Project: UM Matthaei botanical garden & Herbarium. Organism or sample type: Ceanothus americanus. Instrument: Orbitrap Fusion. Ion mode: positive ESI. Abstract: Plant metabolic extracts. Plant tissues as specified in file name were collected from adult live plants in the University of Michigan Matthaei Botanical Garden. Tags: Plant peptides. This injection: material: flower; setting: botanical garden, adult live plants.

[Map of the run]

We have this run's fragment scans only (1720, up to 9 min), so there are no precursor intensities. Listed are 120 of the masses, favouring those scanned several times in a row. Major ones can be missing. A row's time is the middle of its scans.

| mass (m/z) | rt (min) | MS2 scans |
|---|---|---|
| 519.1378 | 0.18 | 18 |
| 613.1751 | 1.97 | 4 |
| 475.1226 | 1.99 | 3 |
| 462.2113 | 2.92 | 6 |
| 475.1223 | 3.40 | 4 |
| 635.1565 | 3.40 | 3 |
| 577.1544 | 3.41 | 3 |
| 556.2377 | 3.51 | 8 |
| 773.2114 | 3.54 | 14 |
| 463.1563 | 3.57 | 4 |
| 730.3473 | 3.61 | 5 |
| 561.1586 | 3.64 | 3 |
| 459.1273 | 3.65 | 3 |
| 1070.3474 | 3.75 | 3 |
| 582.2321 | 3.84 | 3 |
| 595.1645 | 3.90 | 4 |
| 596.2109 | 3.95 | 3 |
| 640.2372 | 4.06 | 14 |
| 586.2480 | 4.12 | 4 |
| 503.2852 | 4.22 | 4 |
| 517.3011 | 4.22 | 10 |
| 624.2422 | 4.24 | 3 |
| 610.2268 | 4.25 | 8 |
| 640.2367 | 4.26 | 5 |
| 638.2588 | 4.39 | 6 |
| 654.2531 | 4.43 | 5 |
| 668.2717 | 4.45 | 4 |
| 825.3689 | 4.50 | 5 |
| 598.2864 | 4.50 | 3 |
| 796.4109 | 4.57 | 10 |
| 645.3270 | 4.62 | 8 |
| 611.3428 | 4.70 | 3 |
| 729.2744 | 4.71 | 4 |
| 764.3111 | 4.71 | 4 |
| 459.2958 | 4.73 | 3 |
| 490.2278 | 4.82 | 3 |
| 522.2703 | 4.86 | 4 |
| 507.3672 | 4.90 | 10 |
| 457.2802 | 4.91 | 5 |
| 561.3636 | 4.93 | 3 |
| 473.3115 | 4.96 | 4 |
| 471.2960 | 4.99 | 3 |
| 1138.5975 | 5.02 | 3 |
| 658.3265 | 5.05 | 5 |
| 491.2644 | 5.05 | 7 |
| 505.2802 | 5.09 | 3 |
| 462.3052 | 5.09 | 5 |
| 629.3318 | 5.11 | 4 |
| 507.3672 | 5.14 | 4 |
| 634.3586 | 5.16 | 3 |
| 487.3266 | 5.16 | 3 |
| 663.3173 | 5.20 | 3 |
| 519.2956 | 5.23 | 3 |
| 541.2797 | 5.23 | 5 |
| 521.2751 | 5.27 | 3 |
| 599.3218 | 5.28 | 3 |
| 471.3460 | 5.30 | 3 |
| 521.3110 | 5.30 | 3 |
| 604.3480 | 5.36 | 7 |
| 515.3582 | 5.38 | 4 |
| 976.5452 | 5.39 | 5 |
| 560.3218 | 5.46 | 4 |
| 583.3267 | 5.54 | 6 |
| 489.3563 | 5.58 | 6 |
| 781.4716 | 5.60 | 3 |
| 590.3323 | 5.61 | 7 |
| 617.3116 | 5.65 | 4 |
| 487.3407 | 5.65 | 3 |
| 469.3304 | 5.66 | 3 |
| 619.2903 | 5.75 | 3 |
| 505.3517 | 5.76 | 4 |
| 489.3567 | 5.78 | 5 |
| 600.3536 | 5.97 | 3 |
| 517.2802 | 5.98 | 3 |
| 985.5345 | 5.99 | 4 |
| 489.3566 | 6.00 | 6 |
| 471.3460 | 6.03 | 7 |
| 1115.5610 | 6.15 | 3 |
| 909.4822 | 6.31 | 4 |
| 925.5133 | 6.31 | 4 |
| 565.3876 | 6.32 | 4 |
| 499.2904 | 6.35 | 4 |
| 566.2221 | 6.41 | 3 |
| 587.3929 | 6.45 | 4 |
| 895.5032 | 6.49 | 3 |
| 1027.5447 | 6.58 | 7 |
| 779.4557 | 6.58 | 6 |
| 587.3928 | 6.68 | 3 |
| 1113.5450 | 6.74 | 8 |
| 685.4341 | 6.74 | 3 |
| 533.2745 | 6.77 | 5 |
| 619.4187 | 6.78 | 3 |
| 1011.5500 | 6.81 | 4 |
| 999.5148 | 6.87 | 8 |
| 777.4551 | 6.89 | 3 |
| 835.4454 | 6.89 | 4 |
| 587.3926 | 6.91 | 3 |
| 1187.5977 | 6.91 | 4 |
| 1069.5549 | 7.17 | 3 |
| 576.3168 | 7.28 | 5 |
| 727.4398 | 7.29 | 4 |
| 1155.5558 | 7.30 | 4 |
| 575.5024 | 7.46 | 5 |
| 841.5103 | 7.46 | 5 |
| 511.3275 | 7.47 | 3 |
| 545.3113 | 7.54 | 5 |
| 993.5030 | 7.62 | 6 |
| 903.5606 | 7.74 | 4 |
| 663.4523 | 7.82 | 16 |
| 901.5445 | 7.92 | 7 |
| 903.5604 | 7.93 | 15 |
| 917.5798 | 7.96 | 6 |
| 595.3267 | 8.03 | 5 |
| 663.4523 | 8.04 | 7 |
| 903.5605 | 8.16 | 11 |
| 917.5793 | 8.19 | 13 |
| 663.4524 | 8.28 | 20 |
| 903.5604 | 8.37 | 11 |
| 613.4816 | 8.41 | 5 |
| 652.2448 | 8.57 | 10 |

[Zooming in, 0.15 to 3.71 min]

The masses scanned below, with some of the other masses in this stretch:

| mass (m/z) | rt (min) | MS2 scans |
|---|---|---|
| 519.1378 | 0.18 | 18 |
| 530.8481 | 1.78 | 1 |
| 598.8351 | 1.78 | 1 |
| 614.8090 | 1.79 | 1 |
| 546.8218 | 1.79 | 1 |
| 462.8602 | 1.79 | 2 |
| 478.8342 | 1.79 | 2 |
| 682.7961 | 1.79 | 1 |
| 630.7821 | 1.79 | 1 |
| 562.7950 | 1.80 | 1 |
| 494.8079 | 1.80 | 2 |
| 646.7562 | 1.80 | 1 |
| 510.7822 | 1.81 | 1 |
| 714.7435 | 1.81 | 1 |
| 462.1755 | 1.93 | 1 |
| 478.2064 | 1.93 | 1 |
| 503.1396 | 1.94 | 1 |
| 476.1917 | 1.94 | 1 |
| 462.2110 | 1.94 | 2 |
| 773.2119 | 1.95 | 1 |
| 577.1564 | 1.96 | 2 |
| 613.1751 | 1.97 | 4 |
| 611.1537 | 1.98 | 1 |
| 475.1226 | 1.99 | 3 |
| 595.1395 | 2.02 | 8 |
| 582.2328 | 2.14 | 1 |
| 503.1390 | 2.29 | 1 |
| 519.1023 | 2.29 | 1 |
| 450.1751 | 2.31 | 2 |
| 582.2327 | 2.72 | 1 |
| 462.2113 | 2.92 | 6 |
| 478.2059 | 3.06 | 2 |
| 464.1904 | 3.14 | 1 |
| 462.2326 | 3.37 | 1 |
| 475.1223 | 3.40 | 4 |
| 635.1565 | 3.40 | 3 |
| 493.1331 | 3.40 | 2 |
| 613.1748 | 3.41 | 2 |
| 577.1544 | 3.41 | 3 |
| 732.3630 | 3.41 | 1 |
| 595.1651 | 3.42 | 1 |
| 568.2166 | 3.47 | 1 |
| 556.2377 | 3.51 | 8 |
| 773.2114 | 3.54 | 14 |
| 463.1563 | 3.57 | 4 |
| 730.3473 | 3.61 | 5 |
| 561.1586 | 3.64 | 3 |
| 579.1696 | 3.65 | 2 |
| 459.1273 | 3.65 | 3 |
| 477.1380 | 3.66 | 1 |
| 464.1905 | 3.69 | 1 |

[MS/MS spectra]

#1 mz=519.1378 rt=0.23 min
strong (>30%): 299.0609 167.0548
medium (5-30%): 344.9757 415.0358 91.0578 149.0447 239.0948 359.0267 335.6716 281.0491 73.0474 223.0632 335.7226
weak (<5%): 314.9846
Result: Likely siloxane background ion.

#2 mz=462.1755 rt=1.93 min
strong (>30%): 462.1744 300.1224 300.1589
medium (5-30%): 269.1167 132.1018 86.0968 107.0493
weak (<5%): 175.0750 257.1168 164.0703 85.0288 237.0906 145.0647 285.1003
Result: Best ion formula, uncertain: C23H28NO9+. A better scan would help confirm this.
Annotated peaks: m/z 462.1744 precursor; m/z 300.1589 C18H22NO3+; m/z 300.1224 C17H18NO4+; m/z 269.1167 C17H17O3+; m/z 132.1018 C6H14NO2+; m/z 107.0493 C7H7O+; m/z 86.0968 C5H12N+

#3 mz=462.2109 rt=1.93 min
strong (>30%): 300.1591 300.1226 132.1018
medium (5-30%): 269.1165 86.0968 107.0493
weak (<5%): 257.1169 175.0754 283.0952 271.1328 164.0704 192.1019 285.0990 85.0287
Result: Mass differences fit C6H10O5 to 300.1591. Fragments with one fitting formula: 107.0493 C7H7O+, 86.0968 C5H12N+. Commonly read as 86.0968 (leucine or isoleucine immonium), though other structures fit. Formula candidates: C24H32NO8+, score 0.35.

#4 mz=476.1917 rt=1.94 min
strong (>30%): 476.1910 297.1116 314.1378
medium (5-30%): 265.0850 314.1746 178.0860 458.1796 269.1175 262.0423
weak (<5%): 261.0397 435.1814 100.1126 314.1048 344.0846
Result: Ion C24H30NO9+, likely [M+H]+ of C24H29NO9; structure open.
Annotated peaks: m/z 476.1910 precursor; m/z 458.1796 C24H28NO8+ (H2O lost); m/z 314.1746 C19H24NO3+; m/z 314.1378 C18H20NO4+; m/z 297.1116 C18H17O4+; m/z 269.1175 C17H17O3+; m/z 265.0850 C17H13O3+; m/z 261.0397 C13H9O6+; m/z 178.0860 C10H12NO2+; m/z 100.1126 C6H14N+

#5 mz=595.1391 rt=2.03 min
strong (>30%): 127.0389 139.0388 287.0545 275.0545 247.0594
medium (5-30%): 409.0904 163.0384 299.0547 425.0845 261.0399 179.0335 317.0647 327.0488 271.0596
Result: Fragments with one fitting formula: 127.0389 C6H7O3+. Formula candidates: C25H27N2O15+, score 0.21.

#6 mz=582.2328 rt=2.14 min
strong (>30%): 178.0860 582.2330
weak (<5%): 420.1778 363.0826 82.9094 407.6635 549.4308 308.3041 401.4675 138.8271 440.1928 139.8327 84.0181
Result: Best ion formula, uncertain: C31H36NO10+. Likely class: Protoberberine alkaloids and derivatives.
Annotated peaks: m/z 582.2330 precursor; m/z 178.0860 C10H12NO2+
Possible structures for C31H35NO10 [M+H]+ (probability): COc1cc2c(cc1O)CCN1C(Cc3ccc(O)cc3)c3cc(OC4OC(CO)C(O)C(O)C4O)c(O)cc3CC21 (17%); COc1cc2c(cc1O)CCN1C2Cc2ccc(O)c(O)c2C1Cc1ccc(OC2OC(CO)C(O)C(O)C2O)cc1 (12%); COc1cc2c(cc1O)C1Cc3cc(O)c(OC4OC(CO)C(O)C(O)C4O)cc3C(Cc3ccc(O)cc3)N1CC2 (12%); COc1cc2c(cc1O)CCN1C2Cc2ccc(OC3OC(CO)C(O)C(O)C3O)c(O)c2C1Cc1ccc(O)cc1 (8%); COc1cc2c(cc1O)CCN1C2Cc2ccc(O)c(OC3OC(CO)C(O)C(O)C3O)c2C1Cc1ccc(O)cc1 (6%); none of these (45%)

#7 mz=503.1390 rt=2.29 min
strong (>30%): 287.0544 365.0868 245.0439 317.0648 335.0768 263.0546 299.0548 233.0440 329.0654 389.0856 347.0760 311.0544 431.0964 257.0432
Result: Unknown.

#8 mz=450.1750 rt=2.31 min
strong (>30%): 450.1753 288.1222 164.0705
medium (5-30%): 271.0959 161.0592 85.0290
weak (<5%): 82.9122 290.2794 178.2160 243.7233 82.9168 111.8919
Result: Ion C22H28NO9+, likely [M+H]+ of C22H27NO9; structure open. Likely class: Isoquinolines and derivatives.
Annotated peaks: m/z 450.1753 precursor; m/z 288.1222 C16H18NO4+; m/z 271.0959 C16H15O4+; m/z 164.0705 C9H10NO2+; m/z 161.0592 C10H9O2+; m/z 85.0290 C4H5O2+
Possible structures for C22H27NO9 [M+H]+ (probability): OCC1OC(Oc2cc(CC3NCCc4cc(O)c(O)cc43)ccc2O)C(O)C(O)C1O (in silico) (10%); OCC1OC(Oc2ccc(CC3NCCc4cc(O)c(O)cc43)cc2O)C(O)C(O)C1O (in silico) (5%); COc1cc(C2NCCc3cc(O)c(O)cc32)ccc1OC1OC(CO)C(O)C(O)C1O (4%); none of these (81%)

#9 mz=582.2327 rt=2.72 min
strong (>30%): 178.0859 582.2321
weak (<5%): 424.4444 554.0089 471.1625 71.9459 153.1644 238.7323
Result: Best ion formula, uncertain: C31H36NO10+.
Annotated peaks: m/z 582.2321 precursor; m/z 178.0859 C10H12NO2+
Possible structures for C31H35NO10 [M+H]+ (probability): COc1cc2c(cc1O)CCN1C2Cc2ccc(O)c(OC3OC(CO)C(O)C(O)C3O)c2C1Cc1ccc(O)cc1 (20%); COc1cc2c(cc1O)CCN1C2Cc2ccc(O)c(O)c2C1Cc1ccc(OC2OC(CO)C(O)C(O)C2O)cc1 (7%); COc1cc2c(cc1O)C1Cc3cc(O)c(OC4OC(CO)C(O)C(O)C4O)cc3C(Cc3ccc(O)cc3)N1CC2 (5%); COc1cc2c(cc1O)CCN1C2Cc2ccc(OC3OC(CO)C(O)C(O)C3O)c(O)c2C1Cc1ccc(O)cc1 (4%); none of these (64%)

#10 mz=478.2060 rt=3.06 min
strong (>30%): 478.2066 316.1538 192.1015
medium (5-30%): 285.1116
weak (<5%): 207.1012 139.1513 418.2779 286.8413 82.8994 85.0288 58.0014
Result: Tentatively COc1cc2c(cc1OC1OC(CO)C(O)C(O)C1O)C(Cc1ccc(O)c(O)c1)N(C)CC2 or a related isomer (C24H31NO9, [M+H]+). Likely class: Isoquinolines and derivatives.
Annotated peaks: m/z 478.2066 precursor; m/z 316.1538 C18H22NO4+; m/z 285.1116 C17H17O4+; m/z 207.1012 C12H15O3+; m/z 192.1015 C11H14NO2+; m/z 85.0288 C4H5O2+
Possible structures for C24H31NO9 [M+H]+ (probability): COc1cc2c(cc1OC1OC(CO)C(O)C(O)C1O)C(Cc1ccc(O)c(O)c1)N(C)CC2 (7%); COc1cc2c(cc1O)C(Cc1ccc(OC3OC(CO)C(O)C(O)C3O)c(O)c1)N(C)CC2 (in silico) (5%); COc1cc2c(cc1O)CCN(C)C2Cc1ccc(OC2OC(CO)C(O)C(O)C2O)c(O)c1 (in silico) (4%); COc1cc2c(cc1O)C(Cc1ccc(O)c(OC3OC(CO)C(O)C(O)C3O)c1)N(C)CC2 (in silico) (3%); none of these (81%)

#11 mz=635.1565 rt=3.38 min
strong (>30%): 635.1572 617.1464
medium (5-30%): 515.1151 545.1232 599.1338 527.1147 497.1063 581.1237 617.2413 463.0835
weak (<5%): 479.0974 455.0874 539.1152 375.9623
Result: Ion C27H32NaO16+, likely [M+Na]+ of C27H32O16; structure open.
Annotated peaks: m/z 635.1572 precursor; m/z 617.1464 C27H30NaO15+ (H2O lost); m/z 527.1147 C24H24NaO12+; m/z 515.1151 C23H24NaO12+; m/z 479.0974 C25H19O10+; m/z 463.0835 C19H20NaO12+
Possible structures for C27H32O16 [M+Na]+ (probability): O=C1CC(O)(c2ccc(O)cc2)Oc2c1c(O)c(C1OC(CO)C(O)C(O)C1O)c(O)c2C1OC(CO)C(O)C(O)C1O (6%); Hydroxysafflor Yellow A, O=C1C(=C(O)C=Cc2ccc(O)cc2)C(O)=C(C2OC(CO)C(O)C(O)C2O)C(=O)C1(O)C1OC(CO)C(O)C(O)C1O (4%); O=C(CC(=O)c1c(O)c(C2OC(CO)C(O)C(O)C2O)c(O)c(C2OC(CO)C(O)C(O)C2O)c1O)c1ccc(O)cc1 (4%); none of these (86%)

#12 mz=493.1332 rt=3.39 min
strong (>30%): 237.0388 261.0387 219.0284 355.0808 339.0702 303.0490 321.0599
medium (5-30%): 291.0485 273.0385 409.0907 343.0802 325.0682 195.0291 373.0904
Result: Composition C23H25O12+; not identified further. Likely class: Flavonoids.
Annotated peaks: m/z 409.0907 C22H17O8+; m/z 373.0904 C19H17O8+; m/z 355.0808 C19H15O7+; m/z 343.0802 C18H15O7+; m/z 339.0702 C15H15O9+; m/z 321.0599 C15H13O8+; m/z 303.0490 C15H11O7+; m/z 291.0485 C14H11O7+; m/z 273.0385 C14H9O6+; m/z 261.0387 C13H9O6+; m/z 237.0388 C11H9O6+; m/z 219.0284 C11H7O5+; m/z 195.0291 C9H7O5+

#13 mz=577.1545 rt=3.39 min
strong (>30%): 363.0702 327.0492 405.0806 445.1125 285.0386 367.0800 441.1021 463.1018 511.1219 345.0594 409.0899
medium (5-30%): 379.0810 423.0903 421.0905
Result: Ion C27H29O14+, likely [M+H]+ of C27H28O14; structure open.
Annotated peaks: m/z 511.1219 C26H23O11+; m/z 463.1018 C25H19O9+; m/z 445.1125 C22H21O10+; m/z 441.1021 C19H21O12+; m/z 423.0903 C19H19O11+; m/z 409.0899 C22H17O8+; m/z 405.0806 C19H17O10+; m/z 379.0810 C21H15O7+; m/z 367.0800 C20H15O7+; m/z 363.0702 C17H15O9+; m/z 345.0594 C17H13O8+; m/z 327.0492 C17H11O7+; m/z 285.0386 C15H9O6+

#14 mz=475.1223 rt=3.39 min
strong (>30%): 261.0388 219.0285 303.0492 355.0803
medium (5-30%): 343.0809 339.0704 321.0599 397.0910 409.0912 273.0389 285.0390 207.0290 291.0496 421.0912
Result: Composition C23H23O11+; not identified further.
Annotated peaks: m/z 421.0912 C23H17O8+ (3 H2O lost); m/z 409.0912 C22H17O8+; m/z 397.0910 C21H17O8+ (C2H6O3 lost); m/z 355.0803 C19H15O7+; m/z 343.0809 C18H15O7+; m/z 339.0704 C15H15O9+; m/z 321.0599 C15H13O8+; m/z 303.0492 C15H11O7+; m/z 291.0496 C14H11O7+; m/z 285.0390 C15H9O6+; m/z 273.0389 C14H9O6+; m/z 261.0388 C13H9O6+; m/z 219.0285 C11H7O5+; m/z 207.0290 C10H7O5+

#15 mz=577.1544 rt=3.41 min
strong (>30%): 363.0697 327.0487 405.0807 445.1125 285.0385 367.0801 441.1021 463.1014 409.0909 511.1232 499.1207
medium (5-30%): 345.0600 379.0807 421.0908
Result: Ion C27H29O14+, likely [M+H]+ of C27H28O14; structure open.
Annotated peaks: m/z 511.1232 C26H23O11+; m/z 499.1207 C25H23O11+ (C2H6O3 lost); m/z 463.1014 C25H19O9+; m/z 445.1125 C22H21O10+; m/z 441.1021 C19H21O12+; m/z 409.0909 C22H17O8+; m/z 405.0807 C19H17O10+; m/z 379.0807 C21H15O7+; m/z 367.0801 C20H15O7+; m/z 363.0697 C17H15O9+; m/z 345.0600 C17H13O8+; m/z 327.0487 C17H11O7+; m/z 285.0385 C15H9O6+

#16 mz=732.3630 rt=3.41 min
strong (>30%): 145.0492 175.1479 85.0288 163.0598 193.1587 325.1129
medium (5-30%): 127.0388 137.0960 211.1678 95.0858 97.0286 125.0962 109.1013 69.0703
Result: Fragments with one fitting formula: 137.0960 C9H13O+, 125.0962 C8H13O+, 109.1013 C8H13+, 97.0286 C5H5O2+, 95.0858 C7H11+, 85.0288 C4H5O2+, 69.0703 C5H9+. Formula candidates: C35H58NO13S+, score 0.09.

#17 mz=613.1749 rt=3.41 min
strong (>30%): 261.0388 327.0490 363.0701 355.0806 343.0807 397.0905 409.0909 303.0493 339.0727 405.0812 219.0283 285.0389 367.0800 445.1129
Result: Appears at about the same time as scan 11, and the two masses fit one molecule, C27H32O16, as [M+Na]+ there and [M+H]+ here. So this ion is probably C27H33O16+.
Annotated peaks: m/z 445.1129 C22H21O10+; m/z 405.0812 C19H17O10+; m/z 363.0701 C17H15O9+; m/z 355.0806 C19H15O7+; m/z 343.0807 C18H15O7+; m/z 327.0490 C17H11O7+; m/z 303.0493 C15H11O7+; m/z 285.0389 C15H9O6+; m/z 261.0388 C13H9O6+; m/z 219.0283 C11H7O5+
Possible structures for C27H32O16 [M+H]+ (probability): O=C(CC(=O)c1c(O)c(C2OC(CO)C(O)C(O)C2O)c(O)c(C2OC(CO)C(O)C(O)C2O)c1O)c1ccc(O)cc1 (4%); O=C1CC(O)(c2ccc(O)cc2)Oc2c1c(O)c(C1OC(CO)C(O)C(O)C1O)c(O)c2C1OC(CO)C(O)C(O)C1O (3%); O=C1CC(c2ccc(O)c(O)c2)Oc2c1c(O)c(C1OC(CO)C(O)C(O)C1O)c(O)c2C1OC(CO)C(O)C(O)C1O (in silico) (3%); none of these (90%)

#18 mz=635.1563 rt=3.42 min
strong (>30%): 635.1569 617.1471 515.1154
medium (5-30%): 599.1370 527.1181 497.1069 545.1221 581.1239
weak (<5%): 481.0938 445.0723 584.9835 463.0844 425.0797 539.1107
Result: Ion C27H32NaO16+, likely [M+Na]+ of C27H32O16; structure open.
Annotated peaks: m/z 635.1569 precursor; m/z 617.1471 C27H30NaO15+ (H2O lost); m/z 481.0938 C19H22NaO13+; m/z 463.0844 C19H20NaO12+; m/z 445.0723 C19H18NaO11+
Possible structures for C27H32O16 [M+Na]+ (probability): O=C1CC(O)(c2ccc(O)cc2)Oc2c1c(O)c(C1OC(CO)C(O)C(O)C1O)c(O)c2C1OC(CO)C(O)C(O)C1O (6%); Hydroxysafflor Yellow A, O=C1C(=C(O)C=Cc2ccc(O)cc2)C(O)=C(C2OC(CO)C(O)C(O)C2O)C(=O)C1(O)C1OC(CO)C(O)C(O)C1O (4%); O=C(CC(=O)c1c(O)c(C2OC(CO)C(O)C(O)C2O)c(O)c(C2OC(CO)C(O)C(O)C2O)c1O)c1ccc(O)cc1 (4%); none of these (86%)

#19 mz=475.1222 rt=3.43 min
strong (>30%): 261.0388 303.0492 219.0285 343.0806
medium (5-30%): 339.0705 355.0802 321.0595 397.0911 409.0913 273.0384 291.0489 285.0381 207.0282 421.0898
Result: Composition C23H23O11+; not identified further.
Annotated peaks: m/z 421.0898 C23H17O8+ (3 H2O lost); m/z 409.0913 C22H17O8+; m/z 397.0911 C21H17O8+ (C2H6O3 lost); m/z 355.0802 C19H15O7+; m/z 343.0806 C18H15O7+; m/z 339.0705 C15H15O9+; m/z 321.0595 C15H13O8+; m/z 303.0492 C15H11O7+; m/z 291.0489 C14H11O7+; m/z 285.0381 C15H9O6+; m/z 273.0384 C14H9O6+; m/z 261.0388 C13H9O6+; m/z 219.0285 C11H7O5+; m/z 207.0282 C10H7O5+

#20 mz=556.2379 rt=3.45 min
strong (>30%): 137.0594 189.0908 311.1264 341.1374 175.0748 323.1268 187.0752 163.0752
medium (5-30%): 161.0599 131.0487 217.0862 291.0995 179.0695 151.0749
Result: Level 2: C26H34O12 | [M+NH4]+ | COc1cc(C(O)C2COC(c3ccc(OC4OC(CO)C(O)C(O)C4O)c(OC)c3)C2CO)ccc1O Regioisomers cannot be ruled out by MS2. Compound class: Lignan glycosides.
Annotated peaks: m/z 217.0862 C13H13O3+; m/z 189.0908 C12H13O2+; m/z 187.0752 C12H11O2+; m/z 175.0748 C11H11O2+; m/z 163.0752 C10H11O2+; m/z 137.0594 C8H9O2+

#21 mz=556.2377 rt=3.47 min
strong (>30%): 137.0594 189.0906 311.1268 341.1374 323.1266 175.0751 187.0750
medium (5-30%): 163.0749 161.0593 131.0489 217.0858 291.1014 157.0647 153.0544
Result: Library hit: COc1cc(C(O)C2COC(c3ccc(OC4OC(CO)C(O)C(O)C4O)c(OC)c3)C2CO)ccc1O; C26H34O12; [M+NH4]+. A positional isomer or stereoisomer could give the same spectrum. Compound class: Lignan glycosides.
Annotated peaks: m/z 291.1014 C19H15O3+; m/z 217.0858 C13H13O3+; m/z 189.0906 C12H13O2+; m/z 187.0750 C12H11O2+; m/z 175.0751 C11H11O2+; m/z 163.0749 C10H11O2+; m/z 157.0647 C11H9O+; m/z 153.0544 C8H9O3+; m/z 137.0594 C8H9O2+

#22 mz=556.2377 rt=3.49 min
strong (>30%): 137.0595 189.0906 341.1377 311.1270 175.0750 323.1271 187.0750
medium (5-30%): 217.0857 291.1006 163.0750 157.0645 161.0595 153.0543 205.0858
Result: [M+NH4]+ of C26H34O12; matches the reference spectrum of COc1cc(C(O)C2COC(c3ccc(OC4OC(CO)C(O)C(O)C4O)c(OC)c3)C2CO)ccc1O. No standard was run, so an isomer is possible. (Lignans, neolignans and related compounds > Lignan glycosides).
Annotated peaks: m/z 291.1006 C19H15O3+; m/z 217.0857 C13H13O3+; m/z 205.0858 C12H13O3+; m/z 189.0906 C12H13O2+; m/z 187.0750 C12H11O2+; m/z 175.0750 C11H11O2+; m/z 163.0750 C10H11O2+; m/z 157.0645 C11H9O+; m/z 153.0543 C8H9O3+; m/z 137.0595 C8H9O2+

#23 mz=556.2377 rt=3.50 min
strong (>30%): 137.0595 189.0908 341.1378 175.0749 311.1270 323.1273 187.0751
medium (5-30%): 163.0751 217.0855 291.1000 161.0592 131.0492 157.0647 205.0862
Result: Level 2: C26H34O12 | [M+NH4]+ | COc1cc(C(O)C2COC(c3ccc(OC4OC(CO)C(O)C(O)C4O)c(OC)c3)C2CO)ccc1O A positional isomer or stereoisomer could give the same spectrum. (Lignans, neolignans and related compounds / Lignan glycosides).
Annotated peaks: m/z 291.1000 C19H15O3+; m/z 217.0855 C13H13O3+; m/z 205.0862 C12H13O3+; m/z 189.0908 C12H13O2+; m/z 187.0751 C12H11O2+; m/z 175.0749 C11H11O2+; m/z 163.0751 C10H11O2+; m/z 157.0647 C11H9O+; m/z 137.0595 C8H9O2+

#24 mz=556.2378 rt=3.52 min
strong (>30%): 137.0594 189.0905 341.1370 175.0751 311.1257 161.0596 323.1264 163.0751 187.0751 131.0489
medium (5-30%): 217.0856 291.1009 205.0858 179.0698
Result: C26H34O12, [M+NH4]+, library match (level 2). SMILES COc1cc(C(O)C2COC(c3ccc(OC4OC(CO)C(O)C(O)C4O)c(OC)c3)C2CO)ccc1O A positional isomer or stereoisomer could give the same spectrum. Belongs to Lignans, neolignans and related compounds > Lignan glycosides.
Annotated peaks: m/z 291.1009 C19H15O3+; m/z 217.0856 C13H13O3+; m/z 205.0858 C12H13O3+; m/z 189.0905 C12H13O2+; m/z 187.0751 C12H11O2+; m/z 175.0751 C11H11O2+; m/z 163.0751 C10H11O2+; m/z 137.0594 C8H9O2+

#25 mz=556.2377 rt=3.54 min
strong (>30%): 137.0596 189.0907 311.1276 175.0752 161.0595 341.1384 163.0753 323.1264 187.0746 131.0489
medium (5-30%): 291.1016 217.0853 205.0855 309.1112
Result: C26H34O12, [M+NH4]+: COc1cc(C(O)C2COC(c3ccc(OC4OC(CO)C(O)C(O)C4O)c(OC)c3)C2CO)ccc1O or an isomer (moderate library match). (Lignan glycosides).
Annotated peaks: m/z 291.1016 C19H15O3+; m/z 217.0853 C13H13O3+; m/z 205.0855 C12H13O3+; m/z 189.0907 C12H13O2+; m/z 187.0746 C12H11O2+; m/z 175.0752 C11H11O2+; m/z 163.0753 C10H11O2+; m/z 137.0596 C8H9O2+

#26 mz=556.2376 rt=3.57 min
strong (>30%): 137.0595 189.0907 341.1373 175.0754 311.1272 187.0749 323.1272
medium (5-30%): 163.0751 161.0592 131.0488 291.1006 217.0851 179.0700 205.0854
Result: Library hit: COc1cc(C(O)C2COC(c3ccc(OC4OC(CO)C(O)C(O)C4O)c(OC)c3)C2CO)ccc1O; C26H34O12; [M+NH4]+. No standard was run, so an isomer is possible. (Lignan glycosides).
Annotated peaks: m/z 291.1006 C19H15O3+; m/z 217.0851 C13H13O3+; m/z 205.0854 C12H13O3+; m/z 189.0907 C12H13O2+; m/z 187.0749 C12H11O2+; m/z 175.0754 C11H11O2+; m/z 163.0751 C10H11O2+; m/z 137.0595 C8H9O2+

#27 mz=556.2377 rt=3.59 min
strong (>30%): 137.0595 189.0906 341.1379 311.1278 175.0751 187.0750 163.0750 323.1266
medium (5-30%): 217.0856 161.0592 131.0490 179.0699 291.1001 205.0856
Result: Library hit: COc1cc(C(O)C2COC(c3ccc(OC4OC(CO)C(O)C(O)C4O)c(OC)c3)C2CO)ccc1O; C26H34O12; [M+NH4]+. The isomer olivil 4-O-glucopyranoside (COc1cc(CC2(O)COC(c3ccc(OC4OC(CO)C(O)C(O)C4O)c(OC)c3)C2CO)ccc1O) fits about as well. (Lignan glycosides).
Annotated peaks: m/z 291.1001 C19H15O3+; m/z 217.0856 C13H13O3+; m/z 205.0856 C12H13O3+; m/z 189.0906 C12H13O2+; m/z 187.0750 C12H11O2+; m/z 175.0751 C11H11O2+; m/z 163.0750 C10H11O2+; m/z 137.0595 C8H9O2+

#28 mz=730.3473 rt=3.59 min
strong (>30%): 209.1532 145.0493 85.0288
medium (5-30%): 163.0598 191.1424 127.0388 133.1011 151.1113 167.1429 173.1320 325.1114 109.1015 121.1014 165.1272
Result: Ion C31H56NO18+, likely [M+NH4]+ of C31H52O18; structure open.
Annotated peaks: m/z 325.1114 C12H21O10+; m/z 209.1532 C13H21O2+; m/z 191.1424 C13H19O+; m/z 173.1320 C13H17+; m/z 167.1429 C11H19O+; m/z 165.1272 C11H17O+; m/z 163.0598 C6H11O5+; m/z 151.1113 C10H15O+; m/z 145.0493 C6H9O4+; m/z 133.1011 C10H13+; m/z 127.0388 C6H7O3+; m/z 121.1014 C9H13+; m/z 109.1015 C8H13+; m/z 85.0288 C4H5O2+

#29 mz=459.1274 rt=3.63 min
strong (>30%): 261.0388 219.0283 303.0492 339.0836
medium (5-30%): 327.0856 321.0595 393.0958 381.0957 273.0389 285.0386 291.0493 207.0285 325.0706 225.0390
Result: Composition C23H23O10+; not identified further.
Annotated peaks: m/z 393.0958 C22H17O7+; m/z 381.0957 C21H17O7+ (C2H6O3 lost); m/z 327.0856 C18H15O6+; m/z 325.0706 C18H13O6+; m/z 321.0595 C15H13O8+; m/z 303.0492 C15H11O7+; m/z 291.0493 C14H11O7+; m/z 285.0386 C15H9O6+; m/z 273.0389 C14H9O6+; m/z 261.0388 C13H9O6+; m/z 225.0390 C10H9O6+; m/z 219.0283 C11H7O5+; m/z 207.0285 C10H7O5+

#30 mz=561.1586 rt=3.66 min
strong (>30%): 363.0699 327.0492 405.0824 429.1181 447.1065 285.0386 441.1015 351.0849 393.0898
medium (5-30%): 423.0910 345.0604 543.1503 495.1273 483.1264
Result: Ion C27H29O13+, likely [M+H]+ of C27H28O13; structure open.
Annotated peaks: m/z 543.1503 C27H27O12+ (H2O lost); m/z 495.1273 C26H23O10+; m/z 483.1264 C25H23O10+ (C2H6O3 lost); m/z 447.1065 C25H19O8+; m/z 441.1015 C19H21O12+; m/z 429.1181 C22H21O9+; m/z 423.0910 C19H19O11+; m/z 405.0824 C19H17O10+; m/z 363.0699 C17H15O9+; m/z 351.0849 C20H15O6+; m/z 345.0604 C17H13O8+; m/z 327.0492 C17H11O7+; m/z 285.0386 C15H9O6+

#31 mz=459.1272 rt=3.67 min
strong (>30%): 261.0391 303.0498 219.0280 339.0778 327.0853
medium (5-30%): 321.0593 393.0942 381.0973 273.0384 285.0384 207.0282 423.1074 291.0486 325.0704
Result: Composition C23H23O10+; not identified further.
Annotated peaks: m/z 423.1074 C23H19O8+ (2 H2O lost); m/z 381.0973 C21H17O7+ (C2H6O3 lost); m/z 327.0853 C18H15O6+; m/z 325.0704 C18H13O6+; m/z 321.0593 C15H13O8+; m/z 303.0498 C15H11O7+; m/z 291.0486 C14H11O7+; m/z 285.0384 C15H9O6+; m/z 273.0384 C14H9O6+; m/z 261.0391 C13H9O6+; m/z 219.0280 C11H7O5+; m/z 207.0282 C10H7O5+

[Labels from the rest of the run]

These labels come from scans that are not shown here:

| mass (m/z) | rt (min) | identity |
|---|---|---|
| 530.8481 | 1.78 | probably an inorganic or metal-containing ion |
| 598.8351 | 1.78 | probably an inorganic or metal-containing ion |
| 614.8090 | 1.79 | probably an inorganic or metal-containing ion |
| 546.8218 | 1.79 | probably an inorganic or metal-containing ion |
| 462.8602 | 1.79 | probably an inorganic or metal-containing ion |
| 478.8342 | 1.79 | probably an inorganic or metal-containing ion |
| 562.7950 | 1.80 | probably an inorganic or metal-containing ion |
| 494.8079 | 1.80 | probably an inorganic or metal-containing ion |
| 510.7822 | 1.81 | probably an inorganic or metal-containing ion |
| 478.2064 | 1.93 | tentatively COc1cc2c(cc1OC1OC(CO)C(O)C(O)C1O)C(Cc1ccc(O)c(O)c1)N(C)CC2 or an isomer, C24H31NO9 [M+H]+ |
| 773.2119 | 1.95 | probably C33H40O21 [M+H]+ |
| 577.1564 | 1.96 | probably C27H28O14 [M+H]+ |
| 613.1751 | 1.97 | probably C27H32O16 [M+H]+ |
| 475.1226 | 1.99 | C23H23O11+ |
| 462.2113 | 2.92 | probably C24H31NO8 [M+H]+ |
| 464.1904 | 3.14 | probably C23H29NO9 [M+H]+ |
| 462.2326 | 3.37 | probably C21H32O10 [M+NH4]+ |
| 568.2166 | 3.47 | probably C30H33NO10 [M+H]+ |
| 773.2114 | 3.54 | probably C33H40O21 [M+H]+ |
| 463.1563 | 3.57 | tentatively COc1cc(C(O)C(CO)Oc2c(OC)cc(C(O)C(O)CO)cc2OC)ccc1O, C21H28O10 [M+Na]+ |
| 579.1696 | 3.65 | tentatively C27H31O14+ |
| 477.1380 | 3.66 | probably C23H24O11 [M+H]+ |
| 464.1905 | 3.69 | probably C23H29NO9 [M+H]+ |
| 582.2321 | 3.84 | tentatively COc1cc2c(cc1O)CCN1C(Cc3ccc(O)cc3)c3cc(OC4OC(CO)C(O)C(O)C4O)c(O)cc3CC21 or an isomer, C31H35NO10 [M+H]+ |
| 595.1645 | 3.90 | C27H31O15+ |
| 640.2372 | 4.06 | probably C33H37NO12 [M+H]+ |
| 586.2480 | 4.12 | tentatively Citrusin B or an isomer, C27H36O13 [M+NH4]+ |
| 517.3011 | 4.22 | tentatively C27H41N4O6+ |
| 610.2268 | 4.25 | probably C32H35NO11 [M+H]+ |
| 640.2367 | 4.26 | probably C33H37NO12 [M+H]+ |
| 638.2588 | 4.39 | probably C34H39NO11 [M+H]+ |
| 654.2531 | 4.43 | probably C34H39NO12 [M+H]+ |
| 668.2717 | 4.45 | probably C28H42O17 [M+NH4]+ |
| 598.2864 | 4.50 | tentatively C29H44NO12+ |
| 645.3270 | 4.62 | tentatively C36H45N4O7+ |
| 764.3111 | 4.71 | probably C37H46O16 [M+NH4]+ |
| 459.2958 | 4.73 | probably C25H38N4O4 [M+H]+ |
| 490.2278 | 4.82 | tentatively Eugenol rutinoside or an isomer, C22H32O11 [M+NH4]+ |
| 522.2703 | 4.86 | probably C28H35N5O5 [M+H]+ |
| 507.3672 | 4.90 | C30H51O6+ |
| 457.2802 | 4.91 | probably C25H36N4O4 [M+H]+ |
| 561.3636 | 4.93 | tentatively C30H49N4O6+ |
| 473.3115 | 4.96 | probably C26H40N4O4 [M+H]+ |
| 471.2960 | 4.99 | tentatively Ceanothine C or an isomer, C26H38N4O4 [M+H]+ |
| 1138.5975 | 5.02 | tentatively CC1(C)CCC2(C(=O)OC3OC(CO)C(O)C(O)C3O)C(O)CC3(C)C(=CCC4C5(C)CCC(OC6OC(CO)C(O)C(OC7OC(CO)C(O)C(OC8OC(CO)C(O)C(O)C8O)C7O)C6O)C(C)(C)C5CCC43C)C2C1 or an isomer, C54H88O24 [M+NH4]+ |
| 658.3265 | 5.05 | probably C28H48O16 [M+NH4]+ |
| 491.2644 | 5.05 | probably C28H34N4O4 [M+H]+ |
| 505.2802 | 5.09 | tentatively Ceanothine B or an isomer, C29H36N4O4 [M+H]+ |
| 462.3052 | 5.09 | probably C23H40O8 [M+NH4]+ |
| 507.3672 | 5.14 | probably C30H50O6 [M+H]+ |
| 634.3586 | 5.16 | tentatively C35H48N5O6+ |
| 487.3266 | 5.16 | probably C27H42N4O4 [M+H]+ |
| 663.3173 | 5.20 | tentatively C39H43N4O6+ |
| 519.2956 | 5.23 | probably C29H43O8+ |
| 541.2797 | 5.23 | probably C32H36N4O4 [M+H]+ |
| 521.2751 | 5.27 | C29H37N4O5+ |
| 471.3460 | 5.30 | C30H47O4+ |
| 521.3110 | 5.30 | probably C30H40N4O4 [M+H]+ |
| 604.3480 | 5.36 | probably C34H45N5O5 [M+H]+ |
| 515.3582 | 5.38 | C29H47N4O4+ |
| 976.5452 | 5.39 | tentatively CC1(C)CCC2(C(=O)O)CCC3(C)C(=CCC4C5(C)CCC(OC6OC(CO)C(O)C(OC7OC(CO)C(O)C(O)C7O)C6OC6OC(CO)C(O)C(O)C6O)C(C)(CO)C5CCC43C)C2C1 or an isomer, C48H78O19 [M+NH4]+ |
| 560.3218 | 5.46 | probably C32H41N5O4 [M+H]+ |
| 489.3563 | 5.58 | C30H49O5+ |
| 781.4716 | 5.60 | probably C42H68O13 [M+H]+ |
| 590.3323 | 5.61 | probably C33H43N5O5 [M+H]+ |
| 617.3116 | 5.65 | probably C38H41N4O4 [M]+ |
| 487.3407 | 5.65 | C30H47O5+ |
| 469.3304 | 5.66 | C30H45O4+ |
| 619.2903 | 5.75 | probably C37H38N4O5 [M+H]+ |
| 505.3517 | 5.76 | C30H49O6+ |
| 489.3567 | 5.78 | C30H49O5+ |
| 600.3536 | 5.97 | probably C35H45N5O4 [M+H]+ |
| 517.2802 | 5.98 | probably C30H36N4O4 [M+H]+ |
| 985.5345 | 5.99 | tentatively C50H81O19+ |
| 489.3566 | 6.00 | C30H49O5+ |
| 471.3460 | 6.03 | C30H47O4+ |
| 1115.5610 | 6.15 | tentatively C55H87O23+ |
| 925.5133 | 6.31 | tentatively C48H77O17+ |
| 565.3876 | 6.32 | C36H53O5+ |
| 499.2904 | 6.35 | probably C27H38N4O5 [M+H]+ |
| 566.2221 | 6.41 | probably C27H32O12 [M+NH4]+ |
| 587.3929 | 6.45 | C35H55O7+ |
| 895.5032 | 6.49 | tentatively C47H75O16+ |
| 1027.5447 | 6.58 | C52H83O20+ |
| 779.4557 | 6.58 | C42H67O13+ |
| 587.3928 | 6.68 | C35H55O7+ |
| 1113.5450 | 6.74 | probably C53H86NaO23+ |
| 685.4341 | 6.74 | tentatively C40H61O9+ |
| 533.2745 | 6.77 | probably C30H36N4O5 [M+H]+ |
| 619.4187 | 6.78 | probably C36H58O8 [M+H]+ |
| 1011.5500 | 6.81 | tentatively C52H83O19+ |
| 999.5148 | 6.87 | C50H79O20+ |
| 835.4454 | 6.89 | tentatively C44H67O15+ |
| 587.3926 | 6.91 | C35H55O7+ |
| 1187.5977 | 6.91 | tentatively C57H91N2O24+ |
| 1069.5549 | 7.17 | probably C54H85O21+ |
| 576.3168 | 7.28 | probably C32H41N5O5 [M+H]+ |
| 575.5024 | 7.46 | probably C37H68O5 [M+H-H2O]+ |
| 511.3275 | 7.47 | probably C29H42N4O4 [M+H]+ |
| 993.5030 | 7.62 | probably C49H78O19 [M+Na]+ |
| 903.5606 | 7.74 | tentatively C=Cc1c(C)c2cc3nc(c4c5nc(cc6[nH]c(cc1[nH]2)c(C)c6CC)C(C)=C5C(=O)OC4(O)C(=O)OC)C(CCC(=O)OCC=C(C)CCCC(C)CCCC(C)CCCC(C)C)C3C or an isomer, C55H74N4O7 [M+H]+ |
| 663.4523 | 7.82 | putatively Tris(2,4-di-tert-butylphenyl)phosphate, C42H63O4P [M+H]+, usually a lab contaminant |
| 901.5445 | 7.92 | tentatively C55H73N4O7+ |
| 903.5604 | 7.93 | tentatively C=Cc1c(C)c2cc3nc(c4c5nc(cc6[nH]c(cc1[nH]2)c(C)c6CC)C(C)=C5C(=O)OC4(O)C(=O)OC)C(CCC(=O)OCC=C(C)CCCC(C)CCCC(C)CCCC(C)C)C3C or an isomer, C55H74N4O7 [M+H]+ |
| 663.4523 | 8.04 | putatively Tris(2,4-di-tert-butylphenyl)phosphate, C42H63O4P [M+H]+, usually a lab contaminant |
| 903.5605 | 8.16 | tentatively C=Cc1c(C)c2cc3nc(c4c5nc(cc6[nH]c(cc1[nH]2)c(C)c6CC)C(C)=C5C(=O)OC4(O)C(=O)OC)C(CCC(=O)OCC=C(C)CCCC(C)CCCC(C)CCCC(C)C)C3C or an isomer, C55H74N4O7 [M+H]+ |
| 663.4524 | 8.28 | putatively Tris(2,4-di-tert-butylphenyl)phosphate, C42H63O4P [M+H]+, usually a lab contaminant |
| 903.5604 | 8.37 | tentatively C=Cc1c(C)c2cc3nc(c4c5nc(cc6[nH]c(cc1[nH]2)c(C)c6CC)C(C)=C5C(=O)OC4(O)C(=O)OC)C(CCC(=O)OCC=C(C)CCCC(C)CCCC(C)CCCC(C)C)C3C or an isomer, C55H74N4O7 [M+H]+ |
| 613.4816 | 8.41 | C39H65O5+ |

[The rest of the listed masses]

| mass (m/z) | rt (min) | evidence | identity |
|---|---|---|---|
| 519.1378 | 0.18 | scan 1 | probably a siloxane background ion |
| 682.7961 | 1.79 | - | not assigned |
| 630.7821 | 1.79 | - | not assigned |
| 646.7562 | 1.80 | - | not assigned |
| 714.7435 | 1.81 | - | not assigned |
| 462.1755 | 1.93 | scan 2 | tentatively C23H28NO9+ |
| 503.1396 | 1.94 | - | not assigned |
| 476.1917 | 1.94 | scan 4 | probably C24H29NO9 [M+H]+ |
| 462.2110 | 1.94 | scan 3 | not assigned |
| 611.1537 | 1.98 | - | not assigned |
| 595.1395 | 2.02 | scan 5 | not assigned |
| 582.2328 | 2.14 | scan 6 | tentatively C31H36NO10+ |
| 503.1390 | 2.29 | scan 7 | not assigned |
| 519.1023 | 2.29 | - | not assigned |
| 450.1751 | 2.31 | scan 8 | probably C22H27NO9 [M+H]+ |
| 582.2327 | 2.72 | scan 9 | tentatively C31H36NO10+ |
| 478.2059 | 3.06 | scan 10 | tentatively COc1cc2c(cc1OC1OC(CO)C(O)C(O)C1O)C(Cc1ccc(O)c(O)c1)N(C)CC2 or an isomer, C24H31NO9 [M+H]+ |
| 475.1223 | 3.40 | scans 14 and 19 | C23H23O11+ |
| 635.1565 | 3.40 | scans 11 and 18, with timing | probably [M+Na]+ of the molecule that gives 613.1748 (C27H32O16) |
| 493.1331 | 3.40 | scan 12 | C23H25O12+ |
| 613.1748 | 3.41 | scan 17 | probably C27H32O16 [M+H]+ |
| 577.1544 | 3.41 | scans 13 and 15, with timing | probably [M+H-2H2O]+ of the molecule that gives 613.1748 (C27H32O16) |
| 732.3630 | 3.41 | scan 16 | not assigned |
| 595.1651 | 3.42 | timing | probably [M+H-H2O]+ of the molecule that gives 613.1748 (C27H32O16) |
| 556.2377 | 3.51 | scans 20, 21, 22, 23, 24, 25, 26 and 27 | putatively COc1cc(C(O)C2COC(c3ccc(OC4OC(CO)C(O)C(O)C4O)c(OC)c3)C2CO)ccc1O or an isomer, C26H34O12 [M+NH4]+ |
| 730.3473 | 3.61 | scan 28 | probably C31H52O18 [M+NH4]+ |
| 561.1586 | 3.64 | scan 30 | probably C27H28O13 [M+H]+ |
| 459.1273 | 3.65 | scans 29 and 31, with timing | probably [M+H-H2O]+ of the molecule that gives 477.1380 (C23H24O11) |
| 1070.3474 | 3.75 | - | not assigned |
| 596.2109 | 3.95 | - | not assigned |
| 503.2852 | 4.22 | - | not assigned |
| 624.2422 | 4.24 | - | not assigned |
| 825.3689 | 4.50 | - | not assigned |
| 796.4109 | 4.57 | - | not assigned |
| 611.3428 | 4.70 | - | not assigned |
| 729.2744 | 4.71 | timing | probably [M+H-H2O]+ of the molecule that gives 764.3111 (C37H46O16) |
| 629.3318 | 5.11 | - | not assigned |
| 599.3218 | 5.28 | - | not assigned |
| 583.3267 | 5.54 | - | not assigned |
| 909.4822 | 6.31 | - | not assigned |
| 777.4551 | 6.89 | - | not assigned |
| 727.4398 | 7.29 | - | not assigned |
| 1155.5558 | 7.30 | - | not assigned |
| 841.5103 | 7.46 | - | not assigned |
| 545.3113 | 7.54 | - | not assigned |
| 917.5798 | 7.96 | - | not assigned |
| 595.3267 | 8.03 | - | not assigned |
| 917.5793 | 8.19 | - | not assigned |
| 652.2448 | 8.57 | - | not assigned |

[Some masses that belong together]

- At 3.41 min, 4 masses probably come from one molecule, C27H32O16: 613.1748 [M+H]+, 635.1565 [M+Na]+, 595.1651 [M+H-H2O]+ and 577.1544 [M+H-2H2O]+.
- At 3.66 min, 2 masses probably come from one molecule, C23H24O11: 477.1380 [M+H]+ and 459.1273 [M+H-H2O]+.
- At 4.71 min, 2 masses probably come from one molecule, C37H46O16: 764.3111 [M+NH4]+ and 729.2744 [M+H-H2O]+.